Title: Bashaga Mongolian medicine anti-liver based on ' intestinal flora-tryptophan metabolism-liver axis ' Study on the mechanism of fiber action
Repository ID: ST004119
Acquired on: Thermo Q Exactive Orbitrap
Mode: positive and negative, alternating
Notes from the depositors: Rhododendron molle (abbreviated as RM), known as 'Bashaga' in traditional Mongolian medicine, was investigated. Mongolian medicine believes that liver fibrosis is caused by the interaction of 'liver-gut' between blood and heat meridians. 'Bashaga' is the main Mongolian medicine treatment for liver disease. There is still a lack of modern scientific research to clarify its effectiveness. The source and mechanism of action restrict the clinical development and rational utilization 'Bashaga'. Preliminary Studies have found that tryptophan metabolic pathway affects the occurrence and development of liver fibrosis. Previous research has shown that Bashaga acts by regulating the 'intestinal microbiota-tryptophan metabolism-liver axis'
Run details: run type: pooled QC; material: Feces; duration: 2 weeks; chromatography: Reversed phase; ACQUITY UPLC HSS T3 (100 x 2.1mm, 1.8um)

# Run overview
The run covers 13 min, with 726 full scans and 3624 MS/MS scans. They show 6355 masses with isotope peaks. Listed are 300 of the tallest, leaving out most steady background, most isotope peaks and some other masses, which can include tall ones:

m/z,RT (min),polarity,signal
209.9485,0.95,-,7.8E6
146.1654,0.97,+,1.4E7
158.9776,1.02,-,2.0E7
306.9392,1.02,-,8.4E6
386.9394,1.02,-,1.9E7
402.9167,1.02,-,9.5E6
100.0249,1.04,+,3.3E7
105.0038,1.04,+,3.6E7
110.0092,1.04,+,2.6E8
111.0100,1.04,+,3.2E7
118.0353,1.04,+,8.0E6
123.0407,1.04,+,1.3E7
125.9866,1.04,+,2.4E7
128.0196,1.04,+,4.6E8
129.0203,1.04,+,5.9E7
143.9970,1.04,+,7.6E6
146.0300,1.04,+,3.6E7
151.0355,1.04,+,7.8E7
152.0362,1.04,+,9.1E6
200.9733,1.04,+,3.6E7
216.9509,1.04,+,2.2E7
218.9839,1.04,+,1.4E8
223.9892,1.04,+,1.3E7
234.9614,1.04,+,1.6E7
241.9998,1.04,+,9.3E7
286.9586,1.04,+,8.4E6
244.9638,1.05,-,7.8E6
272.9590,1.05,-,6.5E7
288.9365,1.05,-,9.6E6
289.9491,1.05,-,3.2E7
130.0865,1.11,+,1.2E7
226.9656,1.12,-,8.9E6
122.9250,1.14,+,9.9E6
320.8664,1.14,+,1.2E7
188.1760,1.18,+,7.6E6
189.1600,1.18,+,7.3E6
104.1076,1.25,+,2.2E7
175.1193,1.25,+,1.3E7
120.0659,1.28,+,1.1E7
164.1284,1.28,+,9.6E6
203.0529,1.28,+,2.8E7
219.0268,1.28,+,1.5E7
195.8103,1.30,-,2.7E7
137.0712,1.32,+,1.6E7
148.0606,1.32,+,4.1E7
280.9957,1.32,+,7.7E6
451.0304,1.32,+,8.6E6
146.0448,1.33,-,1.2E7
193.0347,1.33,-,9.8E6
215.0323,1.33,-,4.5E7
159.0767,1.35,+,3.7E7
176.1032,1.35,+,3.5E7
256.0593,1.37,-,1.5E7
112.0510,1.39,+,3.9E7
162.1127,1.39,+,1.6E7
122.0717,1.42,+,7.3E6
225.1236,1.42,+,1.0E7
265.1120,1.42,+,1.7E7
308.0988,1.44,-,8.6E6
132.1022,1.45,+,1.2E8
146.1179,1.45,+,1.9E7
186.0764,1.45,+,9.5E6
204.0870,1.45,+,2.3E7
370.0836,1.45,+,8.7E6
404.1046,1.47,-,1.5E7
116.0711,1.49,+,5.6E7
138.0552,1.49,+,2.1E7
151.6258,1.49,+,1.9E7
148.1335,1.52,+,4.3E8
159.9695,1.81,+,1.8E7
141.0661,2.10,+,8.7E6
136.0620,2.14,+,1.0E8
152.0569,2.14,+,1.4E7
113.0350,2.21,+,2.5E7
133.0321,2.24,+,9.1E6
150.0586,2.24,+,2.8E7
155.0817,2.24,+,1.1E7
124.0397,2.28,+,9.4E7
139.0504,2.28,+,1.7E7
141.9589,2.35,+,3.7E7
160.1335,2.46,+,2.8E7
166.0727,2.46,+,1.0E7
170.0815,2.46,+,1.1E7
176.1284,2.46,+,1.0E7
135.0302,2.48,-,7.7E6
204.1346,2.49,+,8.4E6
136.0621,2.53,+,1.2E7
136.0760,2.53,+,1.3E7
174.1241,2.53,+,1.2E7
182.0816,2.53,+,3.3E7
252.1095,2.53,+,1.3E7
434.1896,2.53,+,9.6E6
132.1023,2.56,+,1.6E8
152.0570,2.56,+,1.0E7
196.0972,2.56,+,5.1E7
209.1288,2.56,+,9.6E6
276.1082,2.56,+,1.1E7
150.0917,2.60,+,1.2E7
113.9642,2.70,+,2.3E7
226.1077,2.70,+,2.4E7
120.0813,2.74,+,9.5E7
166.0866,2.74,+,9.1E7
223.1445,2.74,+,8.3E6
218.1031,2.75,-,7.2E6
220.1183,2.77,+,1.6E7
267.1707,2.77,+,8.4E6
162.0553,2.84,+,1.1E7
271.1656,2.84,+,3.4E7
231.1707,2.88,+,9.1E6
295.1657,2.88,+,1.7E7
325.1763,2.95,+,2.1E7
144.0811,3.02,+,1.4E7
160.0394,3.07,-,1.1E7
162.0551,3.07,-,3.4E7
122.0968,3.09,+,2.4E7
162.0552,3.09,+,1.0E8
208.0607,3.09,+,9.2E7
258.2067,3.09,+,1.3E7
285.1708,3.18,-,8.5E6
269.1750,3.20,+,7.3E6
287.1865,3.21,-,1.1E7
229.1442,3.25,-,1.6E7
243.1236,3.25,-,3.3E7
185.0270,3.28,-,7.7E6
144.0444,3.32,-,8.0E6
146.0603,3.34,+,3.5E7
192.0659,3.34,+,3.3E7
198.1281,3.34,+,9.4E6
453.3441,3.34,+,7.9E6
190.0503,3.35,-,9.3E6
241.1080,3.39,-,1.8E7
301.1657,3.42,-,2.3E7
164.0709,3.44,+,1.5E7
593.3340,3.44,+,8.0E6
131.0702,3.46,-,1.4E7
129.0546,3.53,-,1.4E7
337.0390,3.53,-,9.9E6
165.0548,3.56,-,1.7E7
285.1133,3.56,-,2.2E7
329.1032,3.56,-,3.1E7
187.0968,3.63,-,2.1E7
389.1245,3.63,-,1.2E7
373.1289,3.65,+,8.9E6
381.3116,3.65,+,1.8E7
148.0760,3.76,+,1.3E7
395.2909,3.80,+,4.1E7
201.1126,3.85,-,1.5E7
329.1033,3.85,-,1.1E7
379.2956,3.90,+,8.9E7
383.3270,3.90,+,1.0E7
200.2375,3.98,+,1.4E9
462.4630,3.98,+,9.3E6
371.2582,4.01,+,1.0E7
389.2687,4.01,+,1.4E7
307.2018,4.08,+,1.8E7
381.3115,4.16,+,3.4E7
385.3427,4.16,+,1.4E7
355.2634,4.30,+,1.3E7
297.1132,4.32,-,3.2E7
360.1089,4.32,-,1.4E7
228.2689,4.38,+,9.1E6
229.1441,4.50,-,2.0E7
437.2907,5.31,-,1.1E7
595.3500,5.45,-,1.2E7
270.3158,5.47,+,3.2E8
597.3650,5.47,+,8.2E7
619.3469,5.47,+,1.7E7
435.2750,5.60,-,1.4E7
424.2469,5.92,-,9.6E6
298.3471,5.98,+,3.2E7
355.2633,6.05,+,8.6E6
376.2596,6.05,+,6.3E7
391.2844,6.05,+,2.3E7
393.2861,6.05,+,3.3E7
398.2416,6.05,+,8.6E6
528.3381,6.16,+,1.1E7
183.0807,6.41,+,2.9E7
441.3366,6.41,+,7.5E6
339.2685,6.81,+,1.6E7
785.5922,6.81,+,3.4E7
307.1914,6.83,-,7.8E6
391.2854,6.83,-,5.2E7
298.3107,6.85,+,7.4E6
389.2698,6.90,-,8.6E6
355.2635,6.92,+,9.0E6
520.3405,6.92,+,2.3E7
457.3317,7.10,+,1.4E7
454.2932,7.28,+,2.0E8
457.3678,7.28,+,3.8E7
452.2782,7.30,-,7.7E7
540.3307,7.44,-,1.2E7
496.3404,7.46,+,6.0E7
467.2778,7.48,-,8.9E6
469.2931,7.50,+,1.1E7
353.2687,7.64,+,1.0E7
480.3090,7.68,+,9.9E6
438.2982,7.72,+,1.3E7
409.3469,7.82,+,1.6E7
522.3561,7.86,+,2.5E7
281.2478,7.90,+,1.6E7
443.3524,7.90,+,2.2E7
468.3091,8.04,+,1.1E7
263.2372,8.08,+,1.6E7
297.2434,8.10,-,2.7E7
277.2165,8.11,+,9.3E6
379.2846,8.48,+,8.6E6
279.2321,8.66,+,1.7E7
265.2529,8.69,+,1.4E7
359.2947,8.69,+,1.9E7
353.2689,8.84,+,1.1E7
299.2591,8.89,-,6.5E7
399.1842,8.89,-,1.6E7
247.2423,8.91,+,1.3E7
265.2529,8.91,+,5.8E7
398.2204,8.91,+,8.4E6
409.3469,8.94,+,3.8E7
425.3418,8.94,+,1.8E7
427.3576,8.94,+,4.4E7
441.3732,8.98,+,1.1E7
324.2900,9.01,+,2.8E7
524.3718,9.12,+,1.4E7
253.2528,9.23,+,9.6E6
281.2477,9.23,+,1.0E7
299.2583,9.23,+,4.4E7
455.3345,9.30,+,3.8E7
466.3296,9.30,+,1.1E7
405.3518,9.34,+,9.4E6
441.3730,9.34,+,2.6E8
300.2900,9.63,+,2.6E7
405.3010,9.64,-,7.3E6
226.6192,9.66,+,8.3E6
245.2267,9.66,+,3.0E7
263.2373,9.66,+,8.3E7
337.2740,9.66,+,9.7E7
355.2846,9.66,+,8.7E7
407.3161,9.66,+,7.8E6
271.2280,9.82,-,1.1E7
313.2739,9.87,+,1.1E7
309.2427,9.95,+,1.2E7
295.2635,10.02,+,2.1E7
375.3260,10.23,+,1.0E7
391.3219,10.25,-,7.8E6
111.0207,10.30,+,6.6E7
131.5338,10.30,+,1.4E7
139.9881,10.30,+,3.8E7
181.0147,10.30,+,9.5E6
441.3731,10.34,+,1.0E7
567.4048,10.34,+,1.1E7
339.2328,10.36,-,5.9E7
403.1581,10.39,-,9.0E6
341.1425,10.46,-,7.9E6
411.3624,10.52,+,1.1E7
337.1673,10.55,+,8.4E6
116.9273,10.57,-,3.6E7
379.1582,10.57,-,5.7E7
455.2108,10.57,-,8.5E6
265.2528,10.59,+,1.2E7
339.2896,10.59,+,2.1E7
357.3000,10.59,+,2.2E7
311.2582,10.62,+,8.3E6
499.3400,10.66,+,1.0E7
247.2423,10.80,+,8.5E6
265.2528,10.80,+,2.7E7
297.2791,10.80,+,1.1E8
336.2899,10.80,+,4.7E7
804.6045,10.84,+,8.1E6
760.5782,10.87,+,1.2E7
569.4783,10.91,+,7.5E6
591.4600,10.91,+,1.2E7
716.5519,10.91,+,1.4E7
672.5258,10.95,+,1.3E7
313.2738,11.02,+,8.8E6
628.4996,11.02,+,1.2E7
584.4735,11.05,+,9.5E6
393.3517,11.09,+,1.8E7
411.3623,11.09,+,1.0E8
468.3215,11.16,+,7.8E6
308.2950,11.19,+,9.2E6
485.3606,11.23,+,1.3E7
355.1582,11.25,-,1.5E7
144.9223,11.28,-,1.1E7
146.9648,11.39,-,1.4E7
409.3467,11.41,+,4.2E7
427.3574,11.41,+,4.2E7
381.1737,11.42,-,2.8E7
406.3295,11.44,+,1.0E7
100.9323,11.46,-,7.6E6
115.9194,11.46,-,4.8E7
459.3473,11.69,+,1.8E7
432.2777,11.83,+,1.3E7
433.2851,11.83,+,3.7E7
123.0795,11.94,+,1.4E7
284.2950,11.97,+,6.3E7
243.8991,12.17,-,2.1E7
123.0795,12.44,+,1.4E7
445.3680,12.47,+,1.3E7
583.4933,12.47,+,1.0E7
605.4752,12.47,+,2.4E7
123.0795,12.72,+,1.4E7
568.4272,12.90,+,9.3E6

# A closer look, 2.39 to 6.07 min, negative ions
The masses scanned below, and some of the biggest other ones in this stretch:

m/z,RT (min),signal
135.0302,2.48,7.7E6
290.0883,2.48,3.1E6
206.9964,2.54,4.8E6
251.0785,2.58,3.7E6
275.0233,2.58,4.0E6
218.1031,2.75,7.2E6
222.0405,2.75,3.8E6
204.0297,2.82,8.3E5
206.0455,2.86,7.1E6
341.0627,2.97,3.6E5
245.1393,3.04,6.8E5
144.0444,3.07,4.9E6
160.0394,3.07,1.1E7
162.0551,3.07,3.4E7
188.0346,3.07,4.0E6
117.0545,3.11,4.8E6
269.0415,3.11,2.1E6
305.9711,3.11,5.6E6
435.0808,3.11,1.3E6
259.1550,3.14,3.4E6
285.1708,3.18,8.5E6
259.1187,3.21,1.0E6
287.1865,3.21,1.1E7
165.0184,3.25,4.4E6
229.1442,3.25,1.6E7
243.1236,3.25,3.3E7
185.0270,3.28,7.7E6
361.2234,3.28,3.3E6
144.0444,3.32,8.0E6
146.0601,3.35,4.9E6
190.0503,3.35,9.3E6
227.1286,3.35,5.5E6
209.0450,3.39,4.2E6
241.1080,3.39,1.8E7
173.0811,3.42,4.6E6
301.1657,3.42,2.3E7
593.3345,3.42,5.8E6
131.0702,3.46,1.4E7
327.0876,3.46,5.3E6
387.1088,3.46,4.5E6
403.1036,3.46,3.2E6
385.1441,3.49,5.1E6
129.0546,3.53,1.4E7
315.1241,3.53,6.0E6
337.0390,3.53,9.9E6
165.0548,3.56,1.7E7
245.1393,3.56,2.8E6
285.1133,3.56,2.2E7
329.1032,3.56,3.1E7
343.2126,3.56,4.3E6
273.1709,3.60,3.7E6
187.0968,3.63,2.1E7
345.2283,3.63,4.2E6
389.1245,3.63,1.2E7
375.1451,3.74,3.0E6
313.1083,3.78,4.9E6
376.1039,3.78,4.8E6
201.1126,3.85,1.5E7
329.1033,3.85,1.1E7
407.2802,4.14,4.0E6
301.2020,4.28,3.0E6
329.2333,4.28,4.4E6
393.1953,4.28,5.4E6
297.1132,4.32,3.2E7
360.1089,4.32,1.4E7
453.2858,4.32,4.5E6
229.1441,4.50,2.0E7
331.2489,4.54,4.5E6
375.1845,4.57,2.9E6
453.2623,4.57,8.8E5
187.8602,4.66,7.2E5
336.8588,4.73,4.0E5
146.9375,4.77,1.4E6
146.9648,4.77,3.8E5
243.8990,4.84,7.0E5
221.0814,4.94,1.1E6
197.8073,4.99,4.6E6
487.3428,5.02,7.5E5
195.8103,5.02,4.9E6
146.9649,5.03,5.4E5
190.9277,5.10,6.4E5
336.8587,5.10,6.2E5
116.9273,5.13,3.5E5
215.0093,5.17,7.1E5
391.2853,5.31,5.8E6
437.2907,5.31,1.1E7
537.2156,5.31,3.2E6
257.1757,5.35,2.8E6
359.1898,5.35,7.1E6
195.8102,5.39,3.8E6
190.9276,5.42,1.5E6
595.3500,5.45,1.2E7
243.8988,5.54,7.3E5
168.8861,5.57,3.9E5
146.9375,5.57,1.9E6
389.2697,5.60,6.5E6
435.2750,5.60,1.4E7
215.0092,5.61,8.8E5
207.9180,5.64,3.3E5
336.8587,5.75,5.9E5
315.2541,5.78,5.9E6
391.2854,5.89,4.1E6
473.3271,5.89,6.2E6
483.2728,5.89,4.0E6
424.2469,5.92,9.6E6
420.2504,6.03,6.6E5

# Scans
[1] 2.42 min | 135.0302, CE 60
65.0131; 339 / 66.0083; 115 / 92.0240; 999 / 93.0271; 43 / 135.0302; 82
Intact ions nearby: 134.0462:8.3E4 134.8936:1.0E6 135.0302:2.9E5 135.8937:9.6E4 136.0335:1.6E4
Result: Tentative composition C4H7O5-. May be an in-source fragment. Much of the strong signal is not assigned to this ion. The spectrum may be mixed.

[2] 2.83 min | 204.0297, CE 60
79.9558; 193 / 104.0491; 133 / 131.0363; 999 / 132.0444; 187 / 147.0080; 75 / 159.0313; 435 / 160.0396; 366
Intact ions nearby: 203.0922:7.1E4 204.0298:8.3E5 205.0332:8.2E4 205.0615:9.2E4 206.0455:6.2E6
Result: Mass differences fit CO2 to 160.0396. By mass alone: 159.0313 C6H7O5-.

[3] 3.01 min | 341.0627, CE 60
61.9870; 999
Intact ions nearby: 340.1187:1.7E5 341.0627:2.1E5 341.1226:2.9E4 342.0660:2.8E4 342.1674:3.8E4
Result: Likely inorganic or metal-containing ion. Confidence 0.80.

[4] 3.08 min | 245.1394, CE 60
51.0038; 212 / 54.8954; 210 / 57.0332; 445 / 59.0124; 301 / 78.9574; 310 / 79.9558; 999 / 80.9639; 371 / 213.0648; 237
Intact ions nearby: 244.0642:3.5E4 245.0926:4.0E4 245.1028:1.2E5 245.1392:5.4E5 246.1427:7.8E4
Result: Tentative composition C12H21O5-. This scan alone may not settle the call. Much of the strong signal is not assigned to this ion.

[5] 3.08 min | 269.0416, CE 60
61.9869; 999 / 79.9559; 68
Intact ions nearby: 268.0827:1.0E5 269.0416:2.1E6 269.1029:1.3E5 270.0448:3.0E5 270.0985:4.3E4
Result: Ion formula C10H9N2O7-; adduct and structure open. This scan alone may not settle the call.

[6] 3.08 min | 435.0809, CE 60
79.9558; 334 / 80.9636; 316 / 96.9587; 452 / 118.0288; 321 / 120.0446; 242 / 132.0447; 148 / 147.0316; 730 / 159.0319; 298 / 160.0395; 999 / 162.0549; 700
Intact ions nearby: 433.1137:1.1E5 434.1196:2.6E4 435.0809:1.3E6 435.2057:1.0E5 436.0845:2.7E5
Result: Formula candidates: C18H19N4O5S2- 0.12.

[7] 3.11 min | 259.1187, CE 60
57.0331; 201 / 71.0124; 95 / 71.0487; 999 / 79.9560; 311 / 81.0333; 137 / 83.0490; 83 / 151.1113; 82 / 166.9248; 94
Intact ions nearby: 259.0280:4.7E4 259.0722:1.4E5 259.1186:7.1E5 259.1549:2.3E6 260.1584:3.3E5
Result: Tentative composition C12H19O6-. This scan alone may not settle the call. The spectrum may be mixed.

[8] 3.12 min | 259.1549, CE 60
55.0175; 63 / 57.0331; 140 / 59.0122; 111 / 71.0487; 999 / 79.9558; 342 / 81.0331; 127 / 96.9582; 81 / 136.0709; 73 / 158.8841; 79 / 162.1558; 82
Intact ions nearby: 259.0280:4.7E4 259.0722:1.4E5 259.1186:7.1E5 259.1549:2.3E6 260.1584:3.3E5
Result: Ion formula C13H23O5-; adduct and structure open.

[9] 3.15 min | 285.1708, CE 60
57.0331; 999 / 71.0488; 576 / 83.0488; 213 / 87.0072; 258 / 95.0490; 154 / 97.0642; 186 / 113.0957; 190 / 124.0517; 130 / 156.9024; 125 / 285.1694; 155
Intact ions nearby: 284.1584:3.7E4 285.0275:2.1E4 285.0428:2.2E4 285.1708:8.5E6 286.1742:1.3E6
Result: Tentative composition C15H25O5-.

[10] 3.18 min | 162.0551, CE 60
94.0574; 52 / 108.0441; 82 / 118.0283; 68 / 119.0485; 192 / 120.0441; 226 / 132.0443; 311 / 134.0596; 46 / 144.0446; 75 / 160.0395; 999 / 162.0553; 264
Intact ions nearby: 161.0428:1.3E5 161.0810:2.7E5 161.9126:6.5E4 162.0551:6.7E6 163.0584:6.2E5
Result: Mass differences fit CH2O to 132.0443, C2H2O to 120.0441.

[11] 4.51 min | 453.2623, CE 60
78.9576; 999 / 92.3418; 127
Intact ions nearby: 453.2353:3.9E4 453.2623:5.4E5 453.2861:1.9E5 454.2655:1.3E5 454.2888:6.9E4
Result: Tentative composition C21H42O8P-. This scan alone may not settle the call.

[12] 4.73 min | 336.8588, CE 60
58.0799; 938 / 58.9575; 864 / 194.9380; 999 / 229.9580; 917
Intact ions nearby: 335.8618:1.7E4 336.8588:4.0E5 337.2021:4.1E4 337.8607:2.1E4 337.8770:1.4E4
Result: Likely inorganic or metal-containing ion. Confidence 0.65.

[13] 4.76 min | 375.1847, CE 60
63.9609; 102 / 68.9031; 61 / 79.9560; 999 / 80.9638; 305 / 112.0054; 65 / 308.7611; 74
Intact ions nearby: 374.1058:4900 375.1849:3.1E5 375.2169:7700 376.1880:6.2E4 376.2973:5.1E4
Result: Tentative composition C18H31O6S-. This scan alone may not settle the call.

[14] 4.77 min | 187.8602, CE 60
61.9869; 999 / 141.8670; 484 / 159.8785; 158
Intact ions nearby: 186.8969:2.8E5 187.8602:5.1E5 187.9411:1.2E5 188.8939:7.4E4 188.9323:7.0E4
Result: Likely inorganic or metal-containing ion. Confidence 0.80.

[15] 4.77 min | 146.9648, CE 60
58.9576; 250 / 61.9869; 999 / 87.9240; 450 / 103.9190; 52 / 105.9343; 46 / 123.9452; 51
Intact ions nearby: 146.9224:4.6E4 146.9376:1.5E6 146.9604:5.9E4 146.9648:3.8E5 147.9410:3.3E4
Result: Likely inorganic or metal-containing ion. Confidence 0.80. The spectrum may be mixed.

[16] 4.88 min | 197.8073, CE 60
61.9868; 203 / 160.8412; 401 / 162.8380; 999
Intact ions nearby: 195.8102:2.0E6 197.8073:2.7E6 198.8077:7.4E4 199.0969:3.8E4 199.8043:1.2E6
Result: Likely inorganic or metal-containing ion. This scan alone may not settle the call. Confidence 0.78.

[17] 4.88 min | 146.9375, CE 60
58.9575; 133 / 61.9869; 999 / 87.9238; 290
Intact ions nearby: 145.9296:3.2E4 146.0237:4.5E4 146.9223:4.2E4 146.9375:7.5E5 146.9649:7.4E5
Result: Likely inorganic or metal-containing ion. Confidence 0.80. The spectrum may be mixed.

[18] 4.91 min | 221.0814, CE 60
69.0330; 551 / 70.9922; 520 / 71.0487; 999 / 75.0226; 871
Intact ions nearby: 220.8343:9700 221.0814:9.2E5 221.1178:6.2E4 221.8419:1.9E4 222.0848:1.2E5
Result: Ion formula C12H13O4-; adduct and structure open. Much of the strong signal is not assigned to this ion.

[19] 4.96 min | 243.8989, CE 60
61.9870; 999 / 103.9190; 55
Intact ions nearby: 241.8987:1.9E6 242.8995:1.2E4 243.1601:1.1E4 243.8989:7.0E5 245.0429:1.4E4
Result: Likely inorganic or metal-containing ion. Confidence 0.80.

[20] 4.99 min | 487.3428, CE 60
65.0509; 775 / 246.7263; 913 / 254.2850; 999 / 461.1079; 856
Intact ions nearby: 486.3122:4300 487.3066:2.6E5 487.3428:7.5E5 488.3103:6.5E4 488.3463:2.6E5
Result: Tentative composition C30H47O5-. Much of the strong signal is not assigned to this ion.

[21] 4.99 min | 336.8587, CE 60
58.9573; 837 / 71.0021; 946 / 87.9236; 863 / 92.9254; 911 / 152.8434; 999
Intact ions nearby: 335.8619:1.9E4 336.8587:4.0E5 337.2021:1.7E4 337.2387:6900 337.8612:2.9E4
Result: Likely inorganic or metal-containing ion. Confidence 0.65.

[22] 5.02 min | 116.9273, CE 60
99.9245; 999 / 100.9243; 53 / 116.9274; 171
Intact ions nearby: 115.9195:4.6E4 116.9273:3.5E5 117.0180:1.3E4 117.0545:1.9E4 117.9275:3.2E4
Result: Likely inorganic or metal-containing ion. This scan alone may not settle the call. Confidence 0.78.

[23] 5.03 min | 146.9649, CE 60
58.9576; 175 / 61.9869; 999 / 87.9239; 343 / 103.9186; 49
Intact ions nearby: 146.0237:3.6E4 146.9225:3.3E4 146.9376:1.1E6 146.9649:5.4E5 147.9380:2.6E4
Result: Likely inorganic or metal-containing ion. Confidence 0.80. The spectrum may be mixed.

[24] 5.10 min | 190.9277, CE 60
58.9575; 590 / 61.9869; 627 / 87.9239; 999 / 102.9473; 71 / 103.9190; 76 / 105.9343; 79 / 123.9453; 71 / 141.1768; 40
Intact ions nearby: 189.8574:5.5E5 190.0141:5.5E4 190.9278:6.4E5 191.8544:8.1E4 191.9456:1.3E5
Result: Likely inorganic or metal-containing ion. Confidence 0.80.

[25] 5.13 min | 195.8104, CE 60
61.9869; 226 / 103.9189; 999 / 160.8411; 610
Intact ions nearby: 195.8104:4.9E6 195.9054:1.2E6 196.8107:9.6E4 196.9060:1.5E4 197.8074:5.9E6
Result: Likely inorganic or metal-containing ion. This scan alone may not settle the call. Confidence 0.78.

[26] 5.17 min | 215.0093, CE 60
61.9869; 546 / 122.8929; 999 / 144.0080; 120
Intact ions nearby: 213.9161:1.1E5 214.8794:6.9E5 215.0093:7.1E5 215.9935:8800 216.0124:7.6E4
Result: Likely inorganic or metal-containing ion. Confidence 0.80.

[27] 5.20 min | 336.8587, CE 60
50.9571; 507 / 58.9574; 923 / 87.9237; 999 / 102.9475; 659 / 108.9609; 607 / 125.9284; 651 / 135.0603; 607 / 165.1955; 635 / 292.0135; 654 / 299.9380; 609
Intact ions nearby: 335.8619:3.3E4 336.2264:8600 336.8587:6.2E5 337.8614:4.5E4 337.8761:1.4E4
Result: Likely inorganic or metal-containing ion. Confidence 0.65.

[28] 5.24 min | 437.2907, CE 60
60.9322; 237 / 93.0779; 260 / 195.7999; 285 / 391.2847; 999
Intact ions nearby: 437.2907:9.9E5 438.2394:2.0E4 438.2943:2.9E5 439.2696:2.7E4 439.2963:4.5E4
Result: Tentative composition C25H41O6-.

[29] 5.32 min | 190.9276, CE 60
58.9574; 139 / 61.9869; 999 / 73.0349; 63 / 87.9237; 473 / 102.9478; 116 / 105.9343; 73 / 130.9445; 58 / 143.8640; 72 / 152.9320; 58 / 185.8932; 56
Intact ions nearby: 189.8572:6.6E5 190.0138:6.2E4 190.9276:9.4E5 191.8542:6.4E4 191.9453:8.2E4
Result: Likely inorganic or metal-containing ion. Confidence 0.80.

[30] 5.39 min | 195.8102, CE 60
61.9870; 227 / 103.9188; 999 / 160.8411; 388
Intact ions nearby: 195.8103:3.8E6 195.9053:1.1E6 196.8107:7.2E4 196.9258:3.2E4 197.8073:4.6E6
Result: Likely inorganic or metal-containing ion. This scan alone may not settle the call. Confidence 0.78.

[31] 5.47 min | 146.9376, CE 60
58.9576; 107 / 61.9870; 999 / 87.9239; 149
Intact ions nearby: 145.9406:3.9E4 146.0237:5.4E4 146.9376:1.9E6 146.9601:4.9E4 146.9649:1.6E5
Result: Likely inorganic or metal-containing ion. Confidence 0.80.

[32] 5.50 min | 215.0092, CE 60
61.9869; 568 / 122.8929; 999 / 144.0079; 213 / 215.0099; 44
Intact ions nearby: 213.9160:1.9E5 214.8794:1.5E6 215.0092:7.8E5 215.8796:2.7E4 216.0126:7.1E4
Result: Likely inorganic or metal-containing ion. Confidence 0.80. The spectrum may be mixed.

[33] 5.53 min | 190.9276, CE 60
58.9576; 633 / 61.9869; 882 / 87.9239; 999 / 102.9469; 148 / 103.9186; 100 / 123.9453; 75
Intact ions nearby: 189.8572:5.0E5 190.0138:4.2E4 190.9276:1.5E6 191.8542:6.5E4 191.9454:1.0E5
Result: Likely inorganic or metal-containing ion. Confidence 0.80.

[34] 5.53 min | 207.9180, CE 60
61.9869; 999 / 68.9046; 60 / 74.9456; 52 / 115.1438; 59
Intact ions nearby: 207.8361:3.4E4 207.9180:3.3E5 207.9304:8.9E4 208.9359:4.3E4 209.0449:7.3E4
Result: Likely inorganic or metal-containing ion. Confidence 0.65.

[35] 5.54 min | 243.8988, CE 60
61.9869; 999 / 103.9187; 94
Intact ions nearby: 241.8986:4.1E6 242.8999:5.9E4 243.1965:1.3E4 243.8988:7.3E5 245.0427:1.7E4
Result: Likely inorganic or metal-containing ion. This scan alone may not settle the call. Confidence 0.78.

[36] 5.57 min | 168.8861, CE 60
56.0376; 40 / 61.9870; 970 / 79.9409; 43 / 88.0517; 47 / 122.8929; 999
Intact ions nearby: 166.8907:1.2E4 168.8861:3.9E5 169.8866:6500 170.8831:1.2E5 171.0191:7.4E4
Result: Likely inorganic or metal-containing ion. Confidence 0.65.

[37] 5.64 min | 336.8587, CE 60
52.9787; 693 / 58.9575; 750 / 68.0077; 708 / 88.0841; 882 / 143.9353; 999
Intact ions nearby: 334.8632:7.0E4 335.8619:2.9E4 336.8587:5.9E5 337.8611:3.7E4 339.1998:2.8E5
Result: Likely inorganic or metal-containing ion. Confidence 0.65.

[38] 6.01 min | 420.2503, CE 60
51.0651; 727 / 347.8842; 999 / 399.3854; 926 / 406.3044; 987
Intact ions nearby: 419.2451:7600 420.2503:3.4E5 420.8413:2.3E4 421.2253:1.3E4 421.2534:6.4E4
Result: Tentative composition C22H34N3O5-. This scan alone may not settle the call. Much of the strong signal is not assigned to this ion.

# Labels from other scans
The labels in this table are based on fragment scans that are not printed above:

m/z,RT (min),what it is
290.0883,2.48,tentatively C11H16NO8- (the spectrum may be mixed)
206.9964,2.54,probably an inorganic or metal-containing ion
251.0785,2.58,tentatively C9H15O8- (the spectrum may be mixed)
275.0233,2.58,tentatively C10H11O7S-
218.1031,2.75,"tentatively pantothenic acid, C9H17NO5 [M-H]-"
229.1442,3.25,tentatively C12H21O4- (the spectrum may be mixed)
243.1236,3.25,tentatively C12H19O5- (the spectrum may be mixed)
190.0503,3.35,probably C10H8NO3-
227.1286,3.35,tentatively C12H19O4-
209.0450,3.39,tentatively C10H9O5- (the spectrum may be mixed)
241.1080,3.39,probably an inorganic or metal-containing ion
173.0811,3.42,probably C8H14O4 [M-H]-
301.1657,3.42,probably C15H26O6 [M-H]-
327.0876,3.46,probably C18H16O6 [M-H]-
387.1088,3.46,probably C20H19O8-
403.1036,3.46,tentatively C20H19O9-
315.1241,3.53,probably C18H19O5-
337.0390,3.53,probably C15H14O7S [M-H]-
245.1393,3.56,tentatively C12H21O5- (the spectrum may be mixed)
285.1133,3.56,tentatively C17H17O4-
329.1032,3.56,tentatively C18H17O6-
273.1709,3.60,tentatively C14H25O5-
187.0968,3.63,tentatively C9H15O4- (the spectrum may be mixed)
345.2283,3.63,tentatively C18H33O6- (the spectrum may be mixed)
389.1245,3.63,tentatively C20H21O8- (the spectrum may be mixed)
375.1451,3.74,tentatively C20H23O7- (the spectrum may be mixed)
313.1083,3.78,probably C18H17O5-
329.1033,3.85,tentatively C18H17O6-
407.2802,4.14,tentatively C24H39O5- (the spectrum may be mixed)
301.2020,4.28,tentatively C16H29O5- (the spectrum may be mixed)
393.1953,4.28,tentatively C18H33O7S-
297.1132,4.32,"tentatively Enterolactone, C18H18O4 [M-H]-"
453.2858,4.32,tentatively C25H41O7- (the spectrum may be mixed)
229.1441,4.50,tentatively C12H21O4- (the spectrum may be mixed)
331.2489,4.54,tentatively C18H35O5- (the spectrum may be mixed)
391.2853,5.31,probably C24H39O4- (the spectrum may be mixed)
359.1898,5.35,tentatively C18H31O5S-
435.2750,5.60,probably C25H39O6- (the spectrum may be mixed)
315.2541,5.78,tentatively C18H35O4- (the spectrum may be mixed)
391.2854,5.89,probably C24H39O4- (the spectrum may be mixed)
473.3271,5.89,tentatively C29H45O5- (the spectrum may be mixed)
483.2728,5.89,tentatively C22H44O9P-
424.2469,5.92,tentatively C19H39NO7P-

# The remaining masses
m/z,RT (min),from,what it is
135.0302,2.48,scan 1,tentatively C4H7O5- (the spectrum may be mixed)
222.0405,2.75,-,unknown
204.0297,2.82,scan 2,unknown
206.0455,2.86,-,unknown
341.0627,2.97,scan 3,probably an inorganic or metal-containing ion
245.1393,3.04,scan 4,tentatively C12H21O5- (the spectrum may be mixed)
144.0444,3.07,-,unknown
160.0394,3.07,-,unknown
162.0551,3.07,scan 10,unknown
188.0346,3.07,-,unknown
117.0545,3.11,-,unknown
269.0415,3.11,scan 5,probably C10H9N2O7-
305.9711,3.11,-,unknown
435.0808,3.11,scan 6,unknown
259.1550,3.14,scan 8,probably C13H23O5-
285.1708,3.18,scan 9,tentatively C15H25O5-
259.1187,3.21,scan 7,tentatively C12H19O6- (the spectrum may be mixed)
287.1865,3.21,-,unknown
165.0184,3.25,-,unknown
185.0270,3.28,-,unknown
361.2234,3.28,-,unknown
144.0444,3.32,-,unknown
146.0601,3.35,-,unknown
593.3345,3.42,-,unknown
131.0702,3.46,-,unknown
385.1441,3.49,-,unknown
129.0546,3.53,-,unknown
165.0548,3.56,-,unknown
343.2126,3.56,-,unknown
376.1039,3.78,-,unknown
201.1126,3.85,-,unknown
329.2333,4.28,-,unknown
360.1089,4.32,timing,probably [M+NO3]- of the molecule that gives 297.1132 (tentatively Enterolactone)
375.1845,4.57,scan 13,tentatively C18H31O6S-
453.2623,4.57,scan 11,tentatively C21H42O8P-
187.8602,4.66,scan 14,probably an inorganic or metal-containing ion
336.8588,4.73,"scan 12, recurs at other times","probably an inorganic or metal-containing ion (perhaps background, or a peak's tail)"
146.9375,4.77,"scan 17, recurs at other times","probably an inorganic or metal-containing ion (perhaps background, or a peak's tail)"
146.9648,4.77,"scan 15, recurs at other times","probably an inorganic or metal-containing ion (perhaps background, or a peak's tail)"
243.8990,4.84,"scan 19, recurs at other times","probably an inorganic or metal-containing ion (perhaps background, or a peak's tail)"
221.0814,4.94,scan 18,probably C12H13O4- (the spectrum may be mixed)
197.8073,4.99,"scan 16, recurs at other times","probably an inorganic or metal-containing ion (perhaps background, or a peak's tail)"
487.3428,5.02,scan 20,tentatively C30H47O5- (the spectrum may be mixed)
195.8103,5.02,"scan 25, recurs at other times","probably an inorganic or metal-containing ion (perhaps background, or a peak's tail)"
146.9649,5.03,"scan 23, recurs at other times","probably an inorganic or metal-containing ion (perhaps background, or a peak's tail)"
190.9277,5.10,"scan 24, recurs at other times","probably an inorganic or metal-containing ion (perhaps background, or a peak's tail)"
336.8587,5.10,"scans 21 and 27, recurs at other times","probably an inorganic or metal-containing ion (perhaps background, or a peak's tail)"
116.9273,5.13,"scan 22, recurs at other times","probably an inorganic or metal-containing ion (perhaps background, or a peak's tail)"
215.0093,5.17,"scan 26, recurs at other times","probably an inorganic or metal-containing ion (perhaps background, or a peak's tail)"
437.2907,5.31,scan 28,tentatively C25H41O6-
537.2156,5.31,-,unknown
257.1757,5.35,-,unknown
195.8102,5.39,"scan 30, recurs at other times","probably an inorganic or metal-containing ion (perhaps background, or a peak's tail)"
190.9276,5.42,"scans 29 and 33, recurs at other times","probably an inorganic or metal-containing ion (perhaps background, or a peak's tail)"
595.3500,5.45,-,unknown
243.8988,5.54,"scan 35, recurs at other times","probably an inorganic or metal-containing ion (perhaps background, or a peak's tail)"
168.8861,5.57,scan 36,probably an inorganic or metal-containing ion
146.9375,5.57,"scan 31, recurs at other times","probably an inorganic or metal-containing ion (perhaps background, or a peak's tail)"
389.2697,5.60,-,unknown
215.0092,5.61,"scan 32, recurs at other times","probably an inorganic or metal-containing ion (perhaps background, or a peak's tail)"
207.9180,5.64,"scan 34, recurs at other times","probably an inorganic or metal-containing ion (perhaps background, or a peak's tail)"
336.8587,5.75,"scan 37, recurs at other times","probably an inorganic or metal-containing ion (perhaps background, or a peak's tail)"
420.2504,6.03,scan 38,tentatively C22H34N3O5- (the spectrum may be mixed)

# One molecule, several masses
- At 4.32 min, 2 masses probably come from one molecule, tentatively Enterolactone (C18H18O4): 297.1132 [M-H]- and 360.1089 [M+NO3]-.